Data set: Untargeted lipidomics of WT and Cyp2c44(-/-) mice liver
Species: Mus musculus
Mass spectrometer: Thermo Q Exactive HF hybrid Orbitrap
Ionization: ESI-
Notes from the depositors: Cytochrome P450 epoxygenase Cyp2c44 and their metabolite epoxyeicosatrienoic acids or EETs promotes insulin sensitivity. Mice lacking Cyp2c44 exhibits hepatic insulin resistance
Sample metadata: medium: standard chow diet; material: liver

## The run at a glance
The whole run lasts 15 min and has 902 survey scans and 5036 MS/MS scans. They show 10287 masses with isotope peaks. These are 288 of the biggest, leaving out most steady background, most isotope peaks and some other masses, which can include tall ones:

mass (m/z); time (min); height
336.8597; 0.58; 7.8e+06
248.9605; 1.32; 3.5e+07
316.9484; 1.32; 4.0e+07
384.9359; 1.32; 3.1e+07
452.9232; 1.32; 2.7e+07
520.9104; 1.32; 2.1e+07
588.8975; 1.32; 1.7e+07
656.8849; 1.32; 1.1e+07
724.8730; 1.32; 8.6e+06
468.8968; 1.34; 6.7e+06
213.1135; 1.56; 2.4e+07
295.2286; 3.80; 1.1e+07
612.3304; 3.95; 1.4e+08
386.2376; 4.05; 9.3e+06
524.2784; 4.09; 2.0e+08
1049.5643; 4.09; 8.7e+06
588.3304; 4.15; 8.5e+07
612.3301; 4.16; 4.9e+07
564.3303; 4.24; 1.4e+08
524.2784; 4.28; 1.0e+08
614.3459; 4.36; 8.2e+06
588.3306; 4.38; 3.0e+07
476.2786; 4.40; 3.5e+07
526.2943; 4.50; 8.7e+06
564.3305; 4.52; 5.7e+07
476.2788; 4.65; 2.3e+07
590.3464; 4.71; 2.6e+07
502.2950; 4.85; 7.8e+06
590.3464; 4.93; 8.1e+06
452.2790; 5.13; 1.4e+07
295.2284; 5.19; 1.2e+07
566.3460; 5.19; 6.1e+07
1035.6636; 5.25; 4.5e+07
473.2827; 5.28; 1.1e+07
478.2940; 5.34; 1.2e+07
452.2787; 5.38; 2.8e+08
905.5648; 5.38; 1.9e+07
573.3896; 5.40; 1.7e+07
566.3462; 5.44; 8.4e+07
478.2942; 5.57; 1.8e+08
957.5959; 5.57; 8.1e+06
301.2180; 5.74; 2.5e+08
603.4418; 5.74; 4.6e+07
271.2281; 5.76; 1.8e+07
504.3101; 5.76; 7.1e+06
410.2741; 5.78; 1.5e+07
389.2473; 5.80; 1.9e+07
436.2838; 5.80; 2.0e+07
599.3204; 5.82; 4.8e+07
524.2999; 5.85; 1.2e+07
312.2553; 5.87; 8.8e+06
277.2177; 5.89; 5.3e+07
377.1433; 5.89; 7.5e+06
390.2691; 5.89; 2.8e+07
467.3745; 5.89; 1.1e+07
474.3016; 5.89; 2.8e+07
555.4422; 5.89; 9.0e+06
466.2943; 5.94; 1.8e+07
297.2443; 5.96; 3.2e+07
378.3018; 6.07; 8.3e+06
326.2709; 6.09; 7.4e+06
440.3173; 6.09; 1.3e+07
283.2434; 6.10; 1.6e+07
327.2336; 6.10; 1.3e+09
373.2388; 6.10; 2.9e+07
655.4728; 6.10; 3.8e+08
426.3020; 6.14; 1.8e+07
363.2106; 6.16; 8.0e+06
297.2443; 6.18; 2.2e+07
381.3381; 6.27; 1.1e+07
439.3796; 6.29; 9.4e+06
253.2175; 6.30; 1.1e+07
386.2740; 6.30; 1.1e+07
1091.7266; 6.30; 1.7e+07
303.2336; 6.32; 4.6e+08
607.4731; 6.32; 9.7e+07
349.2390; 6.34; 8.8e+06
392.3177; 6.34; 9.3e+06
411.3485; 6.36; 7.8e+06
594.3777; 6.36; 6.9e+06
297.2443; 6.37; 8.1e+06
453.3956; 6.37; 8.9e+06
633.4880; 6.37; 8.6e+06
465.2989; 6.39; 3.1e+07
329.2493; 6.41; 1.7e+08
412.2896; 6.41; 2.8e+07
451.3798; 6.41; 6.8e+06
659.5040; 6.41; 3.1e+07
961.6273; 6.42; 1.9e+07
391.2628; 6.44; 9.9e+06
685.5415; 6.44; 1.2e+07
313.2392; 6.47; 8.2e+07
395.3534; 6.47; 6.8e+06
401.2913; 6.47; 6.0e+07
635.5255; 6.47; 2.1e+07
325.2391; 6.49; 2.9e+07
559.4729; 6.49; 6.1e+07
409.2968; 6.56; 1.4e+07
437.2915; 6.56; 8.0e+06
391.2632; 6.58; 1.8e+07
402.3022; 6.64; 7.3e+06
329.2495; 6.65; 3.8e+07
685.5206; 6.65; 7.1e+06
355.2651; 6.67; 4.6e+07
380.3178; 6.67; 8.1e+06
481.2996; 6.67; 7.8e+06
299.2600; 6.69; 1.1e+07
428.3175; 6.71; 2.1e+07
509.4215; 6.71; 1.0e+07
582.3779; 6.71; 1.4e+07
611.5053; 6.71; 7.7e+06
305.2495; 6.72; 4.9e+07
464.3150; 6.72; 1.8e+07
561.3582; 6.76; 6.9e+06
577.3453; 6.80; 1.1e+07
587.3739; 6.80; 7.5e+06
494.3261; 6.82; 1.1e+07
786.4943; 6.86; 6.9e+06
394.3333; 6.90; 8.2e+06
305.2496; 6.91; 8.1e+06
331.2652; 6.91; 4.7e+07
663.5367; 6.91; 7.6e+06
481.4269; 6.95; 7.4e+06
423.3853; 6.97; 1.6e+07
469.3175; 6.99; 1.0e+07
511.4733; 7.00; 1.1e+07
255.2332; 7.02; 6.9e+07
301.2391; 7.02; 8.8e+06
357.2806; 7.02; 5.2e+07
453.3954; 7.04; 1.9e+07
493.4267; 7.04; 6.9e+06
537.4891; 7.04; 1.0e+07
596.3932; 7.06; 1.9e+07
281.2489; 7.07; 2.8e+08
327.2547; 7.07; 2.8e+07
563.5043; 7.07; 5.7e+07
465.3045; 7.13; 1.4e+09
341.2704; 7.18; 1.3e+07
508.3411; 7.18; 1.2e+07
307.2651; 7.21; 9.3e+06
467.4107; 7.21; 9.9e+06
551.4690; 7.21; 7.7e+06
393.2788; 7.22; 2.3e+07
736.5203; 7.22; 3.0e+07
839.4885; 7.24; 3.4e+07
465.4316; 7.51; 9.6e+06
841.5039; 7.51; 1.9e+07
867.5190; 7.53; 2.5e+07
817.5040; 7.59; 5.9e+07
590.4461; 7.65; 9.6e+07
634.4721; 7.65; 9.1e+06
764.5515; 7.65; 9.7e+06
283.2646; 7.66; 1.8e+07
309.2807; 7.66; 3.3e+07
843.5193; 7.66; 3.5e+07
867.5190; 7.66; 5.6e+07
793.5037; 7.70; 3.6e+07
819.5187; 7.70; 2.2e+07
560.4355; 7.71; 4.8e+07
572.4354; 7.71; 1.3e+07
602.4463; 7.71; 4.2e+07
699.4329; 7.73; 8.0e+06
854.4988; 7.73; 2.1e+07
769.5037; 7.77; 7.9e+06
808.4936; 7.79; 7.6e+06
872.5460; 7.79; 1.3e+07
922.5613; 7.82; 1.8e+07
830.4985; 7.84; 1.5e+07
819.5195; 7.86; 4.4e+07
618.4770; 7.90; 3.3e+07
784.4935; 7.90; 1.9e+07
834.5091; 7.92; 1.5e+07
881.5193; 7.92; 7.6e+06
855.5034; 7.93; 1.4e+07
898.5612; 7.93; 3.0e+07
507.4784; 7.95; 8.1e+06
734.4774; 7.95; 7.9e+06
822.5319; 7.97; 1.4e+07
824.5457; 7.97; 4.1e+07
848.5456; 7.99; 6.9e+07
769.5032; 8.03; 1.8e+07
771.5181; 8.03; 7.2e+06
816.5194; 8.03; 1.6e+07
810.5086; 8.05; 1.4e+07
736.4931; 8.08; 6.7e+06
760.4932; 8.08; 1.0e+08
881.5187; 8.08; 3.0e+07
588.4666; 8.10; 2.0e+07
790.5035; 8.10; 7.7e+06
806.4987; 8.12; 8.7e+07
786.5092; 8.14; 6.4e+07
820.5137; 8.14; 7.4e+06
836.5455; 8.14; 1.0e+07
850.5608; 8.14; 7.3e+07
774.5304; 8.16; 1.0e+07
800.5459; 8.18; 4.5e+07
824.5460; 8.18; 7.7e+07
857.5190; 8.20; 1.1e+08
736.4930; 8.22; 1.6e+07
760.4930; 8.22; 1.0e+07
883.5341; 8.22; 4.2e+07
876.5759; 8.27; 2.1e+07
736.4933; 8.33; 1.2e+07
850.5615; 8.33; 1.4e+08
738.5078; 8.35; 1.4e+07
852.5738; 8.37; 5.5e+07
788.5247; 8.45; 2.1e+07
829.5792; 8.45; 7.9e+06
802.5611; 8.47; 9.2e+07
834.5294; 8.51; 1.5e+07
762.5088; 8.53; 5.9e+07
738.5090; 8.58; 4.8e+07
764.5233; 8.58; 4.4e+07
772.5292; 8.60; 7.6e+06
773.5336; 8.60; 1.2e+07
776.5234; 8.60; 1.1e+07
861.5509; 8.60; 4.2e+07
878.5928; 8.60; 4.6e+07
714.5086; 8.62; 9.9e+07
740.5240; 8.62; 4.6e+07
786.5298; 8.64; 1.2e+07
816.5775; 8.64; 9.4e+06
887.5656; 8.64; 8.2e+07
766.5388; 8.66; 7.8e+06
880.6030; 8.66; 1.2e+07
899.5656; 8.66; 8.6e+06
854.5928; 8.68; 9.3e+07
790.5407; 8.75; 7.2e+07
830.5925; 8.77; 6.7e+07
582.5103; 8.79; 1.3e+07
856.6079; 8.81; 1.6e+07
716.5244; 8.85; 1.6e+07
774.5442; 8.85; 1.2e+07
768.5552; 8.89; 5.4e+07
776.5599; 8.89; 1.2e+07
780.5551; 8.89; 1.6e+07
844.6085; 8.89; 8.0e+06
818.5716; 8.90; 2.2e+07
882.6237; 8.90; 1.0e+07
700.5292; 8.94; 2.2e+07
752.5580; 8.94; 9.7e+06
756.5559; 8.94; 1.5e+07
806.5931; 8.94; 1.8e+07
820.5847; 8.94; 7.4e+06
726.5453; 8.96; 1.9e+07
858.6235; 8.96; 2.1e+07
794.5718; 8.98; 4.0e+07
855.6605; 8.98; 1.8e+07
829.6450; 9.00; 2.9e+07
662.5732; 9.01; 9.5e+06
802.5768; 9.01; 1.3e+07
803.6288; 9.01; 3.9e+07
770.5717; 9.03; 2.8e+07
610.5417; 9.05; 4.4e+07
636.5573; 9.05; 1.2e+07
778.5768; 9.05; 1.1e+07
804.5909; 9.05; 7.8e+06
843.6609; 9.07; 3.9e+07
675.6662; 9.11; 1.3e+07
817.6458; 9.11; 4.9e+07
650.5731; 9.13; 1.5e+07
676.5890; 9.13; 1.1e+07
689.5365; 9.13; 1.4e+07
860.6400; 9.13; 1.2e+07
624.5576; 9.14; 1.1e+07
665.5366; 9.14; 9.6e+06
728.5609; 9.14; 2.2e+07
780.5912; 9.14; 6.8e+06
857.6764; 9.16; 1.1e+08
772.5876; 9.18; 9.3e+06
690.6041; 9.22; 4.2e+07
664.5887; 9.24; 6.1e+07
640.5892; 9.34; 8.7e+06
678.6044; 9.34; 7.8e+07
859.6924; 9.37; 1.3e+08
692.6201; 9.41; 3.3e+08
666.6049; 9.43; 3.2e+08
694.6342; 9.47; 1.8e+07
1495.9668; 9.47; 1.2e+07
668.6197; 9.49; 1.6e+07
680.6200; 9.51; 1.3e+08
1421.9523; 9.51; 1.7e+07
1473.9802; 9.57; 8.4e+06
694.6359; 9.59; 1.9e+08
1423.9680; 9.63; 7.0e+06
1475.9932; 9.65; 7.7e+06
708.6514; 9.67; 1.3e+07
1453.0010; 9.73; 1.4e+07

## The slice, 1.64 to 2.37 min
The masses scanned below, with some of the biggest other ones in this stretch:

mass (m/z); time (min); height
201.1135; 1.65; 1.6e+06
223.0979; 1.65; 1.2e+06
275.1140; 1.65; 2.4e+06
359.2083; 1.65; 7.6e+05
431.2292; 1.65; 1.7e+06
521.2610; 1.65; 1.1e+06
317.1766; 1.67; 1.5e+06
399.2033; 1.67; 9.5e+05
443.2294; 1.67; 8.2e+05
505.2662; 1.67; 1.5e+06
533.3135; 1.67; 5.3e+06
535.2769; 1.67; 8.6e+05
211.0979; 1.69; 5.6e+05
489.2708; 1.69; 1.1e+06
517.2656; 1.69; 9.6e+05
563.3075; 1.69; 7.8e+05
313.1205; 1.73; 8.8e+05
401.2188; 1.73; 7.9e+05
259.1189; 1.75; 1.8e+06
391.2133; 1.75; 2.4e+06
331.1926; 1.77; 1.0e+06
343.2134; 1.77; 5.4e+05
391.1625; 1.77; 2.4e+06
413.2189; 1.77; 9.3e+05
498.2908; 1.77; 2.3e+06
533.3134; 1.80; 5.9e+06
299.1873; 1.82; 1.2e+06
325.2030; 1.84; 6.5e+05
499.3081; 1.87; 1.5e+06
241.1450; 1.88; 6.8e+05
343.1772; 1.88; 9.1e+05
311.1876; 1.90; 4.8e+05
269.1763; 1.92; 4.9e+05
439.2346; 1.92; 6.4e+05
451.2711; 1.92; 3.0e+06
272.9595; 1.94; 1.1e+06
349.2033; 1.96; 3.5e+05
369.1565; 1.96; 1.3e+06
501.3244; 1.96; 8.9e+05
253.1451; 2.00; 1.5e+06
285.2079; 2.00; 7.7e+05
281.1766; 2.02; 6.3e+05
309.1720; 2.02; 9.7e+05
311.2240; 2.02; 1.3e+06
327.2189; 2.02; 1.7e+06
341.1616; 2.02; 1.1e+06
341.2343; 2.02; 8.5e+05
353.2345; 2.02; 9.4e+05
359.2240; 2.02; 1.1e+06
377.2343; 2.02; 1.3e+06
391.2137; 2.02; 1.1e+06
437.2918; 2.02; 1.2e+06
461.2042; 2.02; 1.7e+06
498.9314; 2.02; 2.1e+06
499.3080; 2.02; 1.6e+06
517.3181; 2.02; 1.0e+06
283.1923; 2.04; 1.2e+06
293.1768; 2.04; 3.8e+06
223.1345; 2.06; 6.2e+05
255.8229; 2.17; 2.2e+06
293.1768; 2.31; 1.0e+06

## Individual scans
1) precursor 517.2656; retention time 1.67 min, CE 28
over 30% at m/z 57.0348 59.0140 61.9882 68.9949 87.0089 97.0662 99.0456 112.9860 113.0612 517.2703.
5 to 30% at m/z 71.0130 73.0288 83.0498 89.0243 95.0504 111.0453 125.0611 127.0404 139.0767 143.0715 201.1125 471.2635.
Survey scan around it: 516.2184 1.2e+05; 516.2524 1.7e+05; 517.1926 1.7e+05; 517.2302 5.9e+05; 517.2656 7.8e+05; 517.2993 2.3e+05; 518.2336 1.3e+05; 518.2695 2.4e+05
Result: Low-mass fragments fit 113.0612 C6H9O2-, 97.0662 C6H9O-, 87.0089 C3H3O3-, 59.0140 C2H3O2-, 57.0348 C3H5O-. Formula: undetermined. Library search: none. The spectrum may be mixed.

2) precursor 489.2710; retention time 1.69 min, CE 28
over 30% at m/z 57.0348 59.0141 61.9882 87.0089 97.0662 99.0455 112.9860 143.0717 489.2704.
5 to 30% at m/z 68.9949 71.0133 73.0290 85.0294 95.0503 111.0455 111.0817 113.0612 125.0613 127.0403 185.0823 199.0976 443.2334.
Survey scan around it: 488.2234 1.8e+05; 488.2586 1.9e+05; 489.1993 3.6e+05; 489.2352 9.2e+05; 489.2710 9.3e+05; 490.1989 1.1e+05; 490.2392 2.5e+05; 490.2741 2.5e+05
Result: Best ion formula, uncertain: C24H41O10-. Confidence 0.82. The spectrum may be mixed.

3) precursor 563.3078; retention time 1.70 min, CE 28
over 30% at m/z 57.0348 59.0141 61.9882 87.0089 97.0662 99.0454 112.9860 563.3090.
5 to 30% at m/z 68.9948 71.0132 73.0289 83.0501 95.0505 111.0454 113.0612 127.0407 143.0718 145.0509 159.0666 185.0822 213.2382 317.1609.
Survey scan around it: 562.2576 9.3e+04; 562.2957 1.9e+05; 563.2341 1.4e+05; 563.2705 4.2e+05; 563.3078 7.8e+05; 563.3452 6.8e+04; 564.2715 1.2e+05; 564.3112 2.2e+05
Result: Low-mass fragments fit 99.0454 C5H7O2-, 97.0662 C6H9O-, 87.0089 C3H3O3-, 59.0141 C2H3O2-, 57.0348 C3H5O-. Formula: undetermined. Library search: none.

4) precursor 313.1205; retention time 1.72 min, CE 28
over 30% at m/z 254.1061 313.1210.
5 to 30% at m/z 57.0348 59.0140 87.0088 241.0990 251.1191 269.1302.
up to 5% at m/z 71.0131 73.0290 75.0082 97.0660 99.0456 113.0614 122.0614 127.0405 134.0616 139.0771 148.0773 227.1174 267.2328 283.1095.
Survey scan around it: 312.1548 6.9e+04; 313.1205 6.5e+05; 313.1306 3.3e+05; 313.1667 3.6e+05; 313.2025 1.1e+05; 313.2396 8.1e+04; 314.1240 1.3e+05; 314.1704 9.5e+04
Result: Mass differences fit CO2 to 269.1302. Low-mass fragments fit 87.0088 C3H3O3-, 75.0082 C2H3O3-, 73.0290 C3H5O2-, 59.0140 C2H3O2-, 57.0348 C3H5O-. Tentative formulas, best first: C17H17N2O4- 0.43. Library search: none. The spectrum may be mixed.

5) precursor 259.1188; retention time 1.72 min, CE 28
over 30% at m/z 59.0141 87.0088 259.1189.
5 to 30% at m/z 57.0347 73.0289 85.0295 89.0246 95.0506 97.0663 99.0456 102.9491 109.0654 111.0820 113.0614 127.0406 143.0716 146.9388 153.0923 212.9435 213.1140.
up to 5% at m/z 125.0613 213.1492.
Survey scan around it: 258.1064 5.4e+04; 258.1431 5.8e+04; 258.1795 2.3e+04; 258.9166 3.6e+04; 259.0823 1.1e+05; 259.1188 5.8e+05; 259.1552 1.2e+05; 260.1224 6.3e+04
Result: Fragment formulas: 143.0716 C7H11O3-, 99.0456 C5H7O2-, 87.0088 C3H3O3-, 73.0289 C3H5O2-, 59.0141 C2H3O2-, 57.0347 C3H5O-. Ion formula C12H19O6-; adduct and structure open. Confidence 0.99.

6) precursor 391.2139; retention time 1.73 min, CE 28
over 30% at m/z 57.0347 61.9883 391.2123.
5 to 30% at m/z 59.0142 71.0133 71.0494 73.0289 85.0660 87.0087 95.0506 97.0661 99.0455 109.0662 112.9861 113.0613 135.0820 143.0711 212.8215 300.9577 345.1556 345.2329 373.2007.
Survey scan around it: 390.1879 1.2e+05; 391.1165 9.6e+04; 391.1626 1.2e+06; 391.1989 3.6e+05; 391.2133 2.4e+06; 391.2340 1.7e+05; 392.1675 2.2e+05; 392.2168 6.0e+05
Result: Best ion formula, uncertain: C22H31O6-. Another ion of the same compound would help confirm this. Confidence 0.82.

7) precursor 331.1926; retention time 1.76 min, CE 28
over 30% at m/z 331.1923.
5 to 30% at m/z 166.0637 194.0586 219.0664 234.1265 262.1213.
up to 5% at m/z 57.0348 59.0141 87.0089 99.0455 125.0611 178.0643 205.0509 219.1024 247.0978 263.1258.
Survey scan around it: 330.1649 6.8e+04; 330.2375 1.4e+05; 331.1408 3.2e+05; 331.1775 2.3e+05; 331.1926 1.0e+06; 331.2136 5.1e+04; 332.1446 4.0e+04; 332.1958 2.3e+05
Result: Peaks explained: 247.0978 C14H15O4-, 219.0664 C12H11O4-, 205.0509 C11H9O4-, 87.0089 C3H3O3-, 59.0141 C2H3O2-, 57.0348 C3H5O-. Ion C20H27O4-, likely [M-H]- of C20H28O4; structure open. Confidence 0.99.
Ranked candidates for C20H28O4 [M-H]-:
CCC(C)C(=O)C1=C(O)C(=O)C(CC=C(C)C)(CC=C(C)C)C1=O, p=0.07
CC(C)=CCC1(CC=C(C)C)C(=O)C(=O)C(C(=O)CC(C)C)C1=O, p=0.06
other, p=0.87

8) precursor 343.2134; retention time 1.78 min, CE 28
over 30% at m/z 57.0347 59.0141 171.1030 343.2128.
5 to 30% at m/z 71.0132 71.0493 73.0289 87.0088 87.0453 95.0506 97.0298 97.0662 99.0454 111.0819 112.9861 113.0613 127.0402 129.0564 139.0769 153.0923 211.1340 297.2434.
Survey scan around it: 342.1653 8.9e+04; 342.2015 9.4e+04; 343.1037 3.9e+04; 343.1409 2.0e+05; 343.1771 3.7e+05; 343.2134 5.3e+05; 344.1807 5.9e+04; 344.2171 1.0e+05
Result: Fragments: 171.1030 C9H15O3-, 153.0923 C9H13O2-, 59.0141 C2H3O2-, 57.0347 C3H5O-. Ion formula C18H31O6-; adduct and structure open. Confidence 0.94.

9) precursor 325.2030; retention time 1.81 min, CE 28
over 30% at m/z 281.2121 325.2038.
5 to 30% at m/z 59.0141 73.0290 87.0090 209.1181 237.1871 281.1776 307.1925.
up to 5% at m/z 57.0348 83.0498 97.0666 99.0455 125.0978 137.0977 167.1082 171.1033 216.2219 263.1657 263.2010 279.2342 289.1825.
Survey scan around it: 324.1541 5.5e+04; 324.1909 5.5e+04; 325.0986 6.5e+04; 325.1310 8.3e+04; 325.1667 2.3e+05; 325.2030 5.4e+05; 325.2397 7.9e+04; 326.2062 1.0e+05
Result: Fragments: 307.1925 C18H27O4-, 281.2121 C17H29O3-, 209.1181 C12H17O3-. Ion C18H29O5-, likely [M-H]- of C18H30O5; structure open. Confidence 0.88.

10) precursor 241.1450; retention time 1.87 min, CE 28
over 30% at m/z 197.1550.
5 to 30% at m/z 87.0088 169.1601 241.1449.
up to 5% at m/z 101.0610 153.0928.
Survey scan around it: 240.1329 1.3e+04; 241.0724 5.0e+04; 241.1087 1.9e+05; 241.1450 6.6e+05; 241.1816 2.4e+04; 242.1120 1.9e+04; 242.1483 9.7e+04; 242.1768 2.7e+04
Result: Ion C13H21O4-, likely [M-H]- of C13H22O4; structure open. Confidence 0.98.

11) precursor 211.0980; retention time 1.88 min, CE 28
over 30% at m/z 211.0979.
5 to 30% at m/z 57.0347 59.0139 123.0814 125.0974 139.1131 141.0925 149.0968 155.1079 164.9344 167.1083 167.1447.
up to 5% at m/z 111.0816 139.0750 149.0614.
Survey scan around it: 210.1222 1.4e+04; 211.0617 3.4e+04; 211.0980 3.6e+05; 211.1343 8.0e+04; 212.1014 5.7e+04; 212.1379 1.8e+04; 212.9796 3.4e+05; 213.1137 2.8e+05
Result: Ion C11H15O4-, likely [M-H]- of C11H16O4; structure open. Confidence 0.92.

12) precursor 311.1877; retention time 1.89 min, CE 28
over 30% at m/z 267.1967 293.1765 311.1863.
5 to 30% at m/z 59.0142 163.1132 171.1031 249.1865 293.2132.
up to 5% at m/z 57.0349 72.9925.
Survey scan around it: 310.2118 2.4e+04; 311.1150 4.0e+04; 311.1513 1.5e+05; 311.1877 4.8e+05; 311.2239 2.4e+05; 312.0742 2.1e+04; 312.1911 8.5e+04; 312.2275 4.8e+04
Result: Mass differences fit H2O to 293.1765, CO2 to 267.1967. Assigned product ions: 293.1765 C17H25O4-, 267.1967 C16H27O3-, 249.1865 C16H25O2-, 171.1031 C9H15O3-, 163.1132 C11H15O-, 59.0142 C2H3O2-. Best ion formula, uncertain: C17H27O5-. Confidence 0.51.

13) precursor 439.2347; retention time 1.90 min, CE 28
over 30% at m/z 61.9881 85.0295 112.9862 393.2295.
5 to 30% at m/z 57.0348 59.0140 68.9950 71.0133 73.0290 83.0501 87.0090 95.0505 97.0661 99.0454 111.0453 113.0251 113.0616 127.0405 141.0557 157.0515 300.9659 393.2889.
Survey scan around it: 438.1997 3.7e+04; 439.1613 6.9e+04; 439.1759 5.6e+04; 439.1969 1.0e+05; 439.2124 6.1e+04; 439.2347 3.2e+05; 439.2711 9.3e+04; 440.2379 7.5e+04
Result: Mass differences fit CH2O2 to 393.2295. Peaks explained: 393.2295 C22H33O6-, 157.0515 C7H9O4-, 113.0251 C5H5O3-, 85.0295 C4H5O2-, 59.0140 C2H3O2-, 57.0348 C3H5O-. Best ion formula, uncertain: C23H35O8-. Confidence 0.59. The spectrum may be mixed.

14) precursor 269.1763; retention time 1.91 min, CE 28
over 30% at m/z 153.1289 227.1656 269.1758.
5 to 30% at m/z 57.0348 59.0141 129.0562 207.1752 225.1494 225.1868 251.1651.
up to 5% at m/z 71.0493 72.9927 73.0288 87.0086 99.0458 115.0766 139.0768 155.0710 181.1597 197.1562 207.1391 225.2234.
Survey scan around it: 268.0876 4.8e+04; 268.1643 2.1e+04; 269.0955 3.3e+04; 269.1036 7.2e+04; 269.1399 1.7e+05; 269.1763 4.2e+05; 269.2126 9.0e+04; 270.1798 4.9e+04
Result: Mass differences fit H2O to 251.1651, C2H2O to 227.1656, CO2 to 225.1868. Assigned product ions: 227.1656 C13H23O3-, 153.1289 C10H17O-. Tentatively Ethylene brassylate, O=C1CCCCCCCCCCCC(=O)OCCO1 (C15H26O4, [M-H]-). Confidence 0.69. Class: Carboxylic acids and derivatives.
Ranked candidates for C15H26O4 [M-H]-:
Ethylene brassylate, O=C1CCCCCCCCCCCC(=O)OCCO1, p=0.69
other, p=0.31

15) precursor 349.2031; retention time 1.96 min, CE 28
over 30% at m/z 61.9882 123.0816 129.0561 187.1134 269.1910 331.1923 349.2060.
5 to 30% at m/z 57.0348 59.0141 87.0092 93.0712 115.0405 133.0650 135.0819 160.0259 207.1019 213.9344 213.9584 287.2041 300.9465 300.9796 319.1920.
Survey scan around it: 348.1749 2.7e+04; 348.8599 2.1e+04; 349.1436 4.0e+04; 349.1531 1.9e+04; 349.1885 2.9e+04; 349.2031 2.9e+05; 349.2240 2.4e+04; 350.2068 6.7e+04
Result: Mass differences fit H2O to 331.1923, CH2O to 319.1920. Tentative formulas, best first: C20H29O5- 0.90. Under C20H29O5-: assigned product ions: 269.1910 C19H25O-, 187.1134 C13H15O-. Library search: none.

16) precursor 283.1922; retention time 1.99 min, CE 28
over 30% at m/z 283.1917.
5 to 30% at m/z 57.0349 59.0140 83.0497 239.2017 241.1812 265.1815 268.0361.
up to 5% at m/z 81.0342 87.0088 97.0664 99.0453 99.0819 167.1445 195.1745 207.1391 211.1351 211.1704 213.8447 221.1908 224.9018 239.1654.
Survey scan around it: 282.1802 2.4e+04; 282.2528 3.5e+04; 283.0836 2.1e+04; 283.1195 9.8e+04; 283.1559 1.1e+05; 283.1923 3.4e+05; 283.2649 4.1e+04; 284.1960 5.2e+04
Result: Fragment formulas: 265.1815 C16H25O3-, 241.1812 C14H25O3-, 239.2017 C15H27O2-, 83.0497 C5H7O-, 59.0140 C2H3O2-, 57.0349 C3H5O-. Ion C16H27O4-, likely [M-H]- of C16H28O4; structure open. Confidence 0.84.

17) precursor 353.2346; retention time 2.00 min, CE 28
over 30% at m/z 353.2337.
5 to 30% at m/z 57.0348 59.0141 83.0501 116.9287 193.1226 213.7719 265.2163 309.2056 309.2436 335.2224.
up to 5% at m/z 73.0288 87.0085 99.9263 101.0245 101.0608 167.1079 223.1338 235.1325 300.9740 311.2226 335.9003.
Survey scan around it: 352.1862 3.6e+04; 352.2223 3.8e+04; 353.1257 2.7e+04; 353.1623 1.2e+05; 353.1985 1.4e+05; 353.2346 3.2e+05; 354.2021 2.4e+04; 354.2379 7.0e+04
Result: Assigned ions: 59.0141 C2H3O2-, 57.0348 C3H5O-. Ion formula C20H33O5-; adduct and structure open. Confidence 0.96.

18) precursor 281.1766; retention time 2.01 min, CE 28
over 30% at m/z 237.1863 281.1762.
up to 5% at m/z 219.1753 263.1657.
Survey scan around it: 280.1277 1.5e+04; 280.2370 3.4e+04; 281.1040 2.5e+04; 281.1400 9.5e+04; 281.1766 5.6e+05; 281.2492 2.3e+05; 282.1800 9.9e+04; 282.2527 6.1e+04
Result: Peaks explained: 263.1657 C16H23O3-, 237.1863 C15H25O2-, 219.1753 C15H23O-. Ion formula C16H25O4-; adduct and structure open. Confidence 1.00.

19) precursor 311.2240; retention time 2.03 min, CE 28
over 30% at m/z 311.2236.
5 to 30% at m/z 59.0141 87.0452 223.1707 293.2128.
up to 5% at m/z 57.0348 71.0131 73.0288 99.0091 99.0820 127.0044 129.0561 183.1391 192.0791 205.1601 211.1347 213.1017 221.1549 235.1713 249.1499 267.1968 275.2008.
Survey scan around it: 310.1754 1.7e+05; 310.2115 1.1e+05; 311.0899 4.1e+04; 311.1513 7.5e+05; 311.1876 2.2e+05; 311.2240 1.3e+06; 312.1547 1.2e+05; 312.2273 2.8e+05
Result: Assigned product ions: 293.2128 C18H29O3-, 223.1707 C14H23O2-. Ion formula C18H31O4-; adduct and structure open. Confidence 0.99.

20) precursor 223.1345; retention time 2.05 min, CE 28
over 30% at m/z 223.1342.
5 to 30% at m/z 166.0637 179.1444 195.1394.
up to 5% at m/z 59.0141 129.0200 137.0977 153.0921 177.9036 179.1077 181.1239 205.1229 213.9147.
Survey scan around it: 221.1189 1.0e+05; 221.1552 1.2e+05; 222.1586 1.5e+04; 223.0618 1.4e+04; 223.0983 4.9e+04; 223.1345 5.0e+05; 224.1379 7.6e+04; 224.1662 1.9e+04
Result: Ion formula C13H19O3-; adduct and structure open. Confidence 1.00.

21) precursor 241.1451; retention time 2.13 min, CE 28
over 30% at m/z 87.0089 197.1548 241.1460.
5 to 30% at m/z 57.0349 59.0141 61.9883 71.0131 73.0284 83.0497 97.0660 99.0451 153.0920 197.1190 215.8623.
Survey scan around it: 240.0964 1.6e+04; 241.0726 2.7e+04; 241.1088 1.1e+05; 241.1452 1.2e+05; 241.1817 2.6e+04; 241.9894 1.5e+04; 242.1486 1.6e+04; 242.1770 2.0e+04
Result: Assigned product ions: 197.1548 C12H21O2-, 87.0089 C3H3O3-, 59.0141 C2H3O2-. Ion formula C13H21O4-; adduct and structure open. Confidence 0.94.

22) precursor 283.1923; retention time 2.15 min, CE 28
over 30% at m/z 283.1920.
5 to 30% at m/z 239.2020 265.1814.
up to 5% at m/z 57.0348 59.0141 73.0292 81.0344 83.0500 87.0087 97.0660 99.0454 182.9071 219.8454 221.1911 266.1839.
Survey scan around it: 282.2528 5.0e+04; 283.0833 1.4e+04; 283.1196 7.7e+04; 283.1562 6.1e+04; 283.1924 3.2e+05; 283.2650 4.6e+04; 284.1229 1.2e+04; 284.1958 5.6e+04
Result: Peaks explained: 265.1814 C16H25O3-, 239.2020 C15H27O2-. Ion formula C16H27O4-; adduct and structure open. Confidence 1.00.

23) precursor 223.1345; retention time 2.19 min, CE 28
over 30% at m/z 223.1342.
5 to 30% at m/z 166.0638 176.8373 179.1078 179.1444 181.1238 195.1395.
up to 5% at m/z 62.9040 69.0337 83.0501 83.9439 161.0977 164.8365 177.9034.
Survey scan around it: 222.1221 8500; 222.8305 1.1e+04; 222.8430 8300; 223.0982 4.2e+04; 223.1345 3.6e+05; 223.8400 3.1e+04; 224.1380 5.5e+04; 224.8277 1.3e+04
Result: Assigned ions: 195.1395 C12H19O2-, 179.1444 C12H19O-, 179.1078 C11H15O2-. Ion formula C13H19O3-; adduct and structure open. Confidence 1.00.

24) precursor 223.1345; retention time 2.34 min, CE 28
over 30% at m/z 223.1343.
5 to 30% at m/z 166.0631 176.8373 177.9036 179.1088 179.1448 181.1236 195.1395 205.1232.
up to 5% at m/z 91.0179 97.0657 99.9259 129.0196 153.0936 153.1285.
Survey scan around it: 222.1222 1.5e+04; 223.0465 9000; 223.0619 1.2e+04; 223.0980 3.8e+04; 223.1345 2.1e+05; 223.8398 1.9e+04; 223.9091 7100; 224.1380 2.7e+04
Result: Assigned product ions: 181.1236 C11H17O2-, 179.1448 C12H19O-, 179.1088 C11H15O2-. Ion formula C13H19O3-; adduct and structure open. Confidence 1.00.

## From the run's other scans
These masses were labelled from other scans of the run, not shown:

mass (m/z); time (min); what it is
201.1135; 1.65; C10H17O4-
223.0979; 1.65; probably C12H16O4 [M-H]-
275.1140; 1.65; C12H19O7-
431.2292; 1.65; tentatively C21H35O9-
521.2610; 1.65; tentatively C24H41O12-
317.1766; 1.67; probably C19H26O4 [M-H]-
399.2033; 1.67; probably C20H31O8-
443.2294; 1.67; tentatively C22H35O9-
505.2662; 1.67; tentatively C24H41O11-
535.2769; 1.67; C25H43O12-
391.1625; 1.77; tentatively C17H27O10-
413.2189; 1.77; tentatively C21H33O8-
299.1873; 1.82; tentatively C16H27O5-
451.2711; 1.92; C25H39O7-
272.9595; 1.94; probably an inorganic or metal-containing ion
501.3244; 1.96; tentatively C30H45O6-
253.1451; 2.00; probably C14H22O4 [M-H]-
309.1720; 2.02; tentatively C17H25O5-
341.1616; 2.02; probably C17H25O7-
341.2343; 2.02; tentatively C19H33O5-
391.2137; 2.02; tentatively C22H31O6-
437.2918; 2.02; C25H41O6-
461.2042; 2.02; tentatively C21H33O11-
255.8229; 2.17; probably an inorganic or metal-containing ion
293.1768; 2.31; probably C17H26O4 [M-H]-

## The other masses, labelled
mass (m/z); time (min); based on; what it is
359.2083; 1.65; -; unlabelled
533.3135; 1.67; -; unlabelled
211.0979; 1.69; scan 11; probably C11H16O4 [M-H]-
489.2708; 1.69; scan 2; tentatively C24H41O10- (the spectrum may be mixed)
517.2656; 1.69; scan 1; unlabelled
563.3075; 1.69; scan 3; unlabelled
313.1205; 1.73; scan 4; unlabelled
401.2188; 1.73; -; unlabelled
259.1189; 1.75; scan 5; C12H19O6-
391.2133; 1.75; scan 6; tentatively C22H31O6-
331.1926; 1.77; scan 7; probably C20H28O4 [M-H]-
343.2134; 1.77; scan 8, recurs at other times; C18H31O6- (perhaps background, or a peak's tail)
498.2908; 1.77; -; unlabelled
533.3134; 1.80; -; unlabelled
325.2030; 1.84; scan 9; probably C18H30O5 [M-H]-
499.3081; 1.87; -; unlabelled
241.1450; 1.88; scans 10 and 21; probably C13H22O4 [M-H]-
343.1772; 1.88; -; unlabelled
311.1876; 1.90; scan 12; tentatively C17H27O5-
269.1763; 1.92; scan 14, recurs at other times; tentatively Ethylene brassylate, C15H26O4 [M-H]- (perhaps background, or a peak's tail)
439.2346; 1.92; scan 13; tentatively C23H35O8- (the spectrum may be mixed)
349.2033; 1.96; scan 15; unlabelled
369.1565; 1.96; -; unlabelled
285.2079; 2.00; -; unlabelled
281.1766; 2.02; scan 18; C16H25O4-
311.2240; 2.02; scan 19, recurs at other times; C18H31O4- (perhaps background, or a peak's tail)
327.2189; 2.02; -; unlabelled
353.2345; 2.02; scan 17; C20H33O5-
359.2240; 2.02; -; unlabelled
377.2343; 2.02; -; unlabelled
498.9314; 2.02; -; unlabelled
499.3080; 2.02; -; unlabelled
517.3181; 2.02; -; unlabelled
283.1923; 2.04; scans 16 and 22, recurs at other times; probably C16H28O4 [M-H]- (perhaps background, or a peak's tail)
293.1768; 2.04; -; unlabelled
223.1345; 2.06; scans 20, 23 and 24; C13H19O3-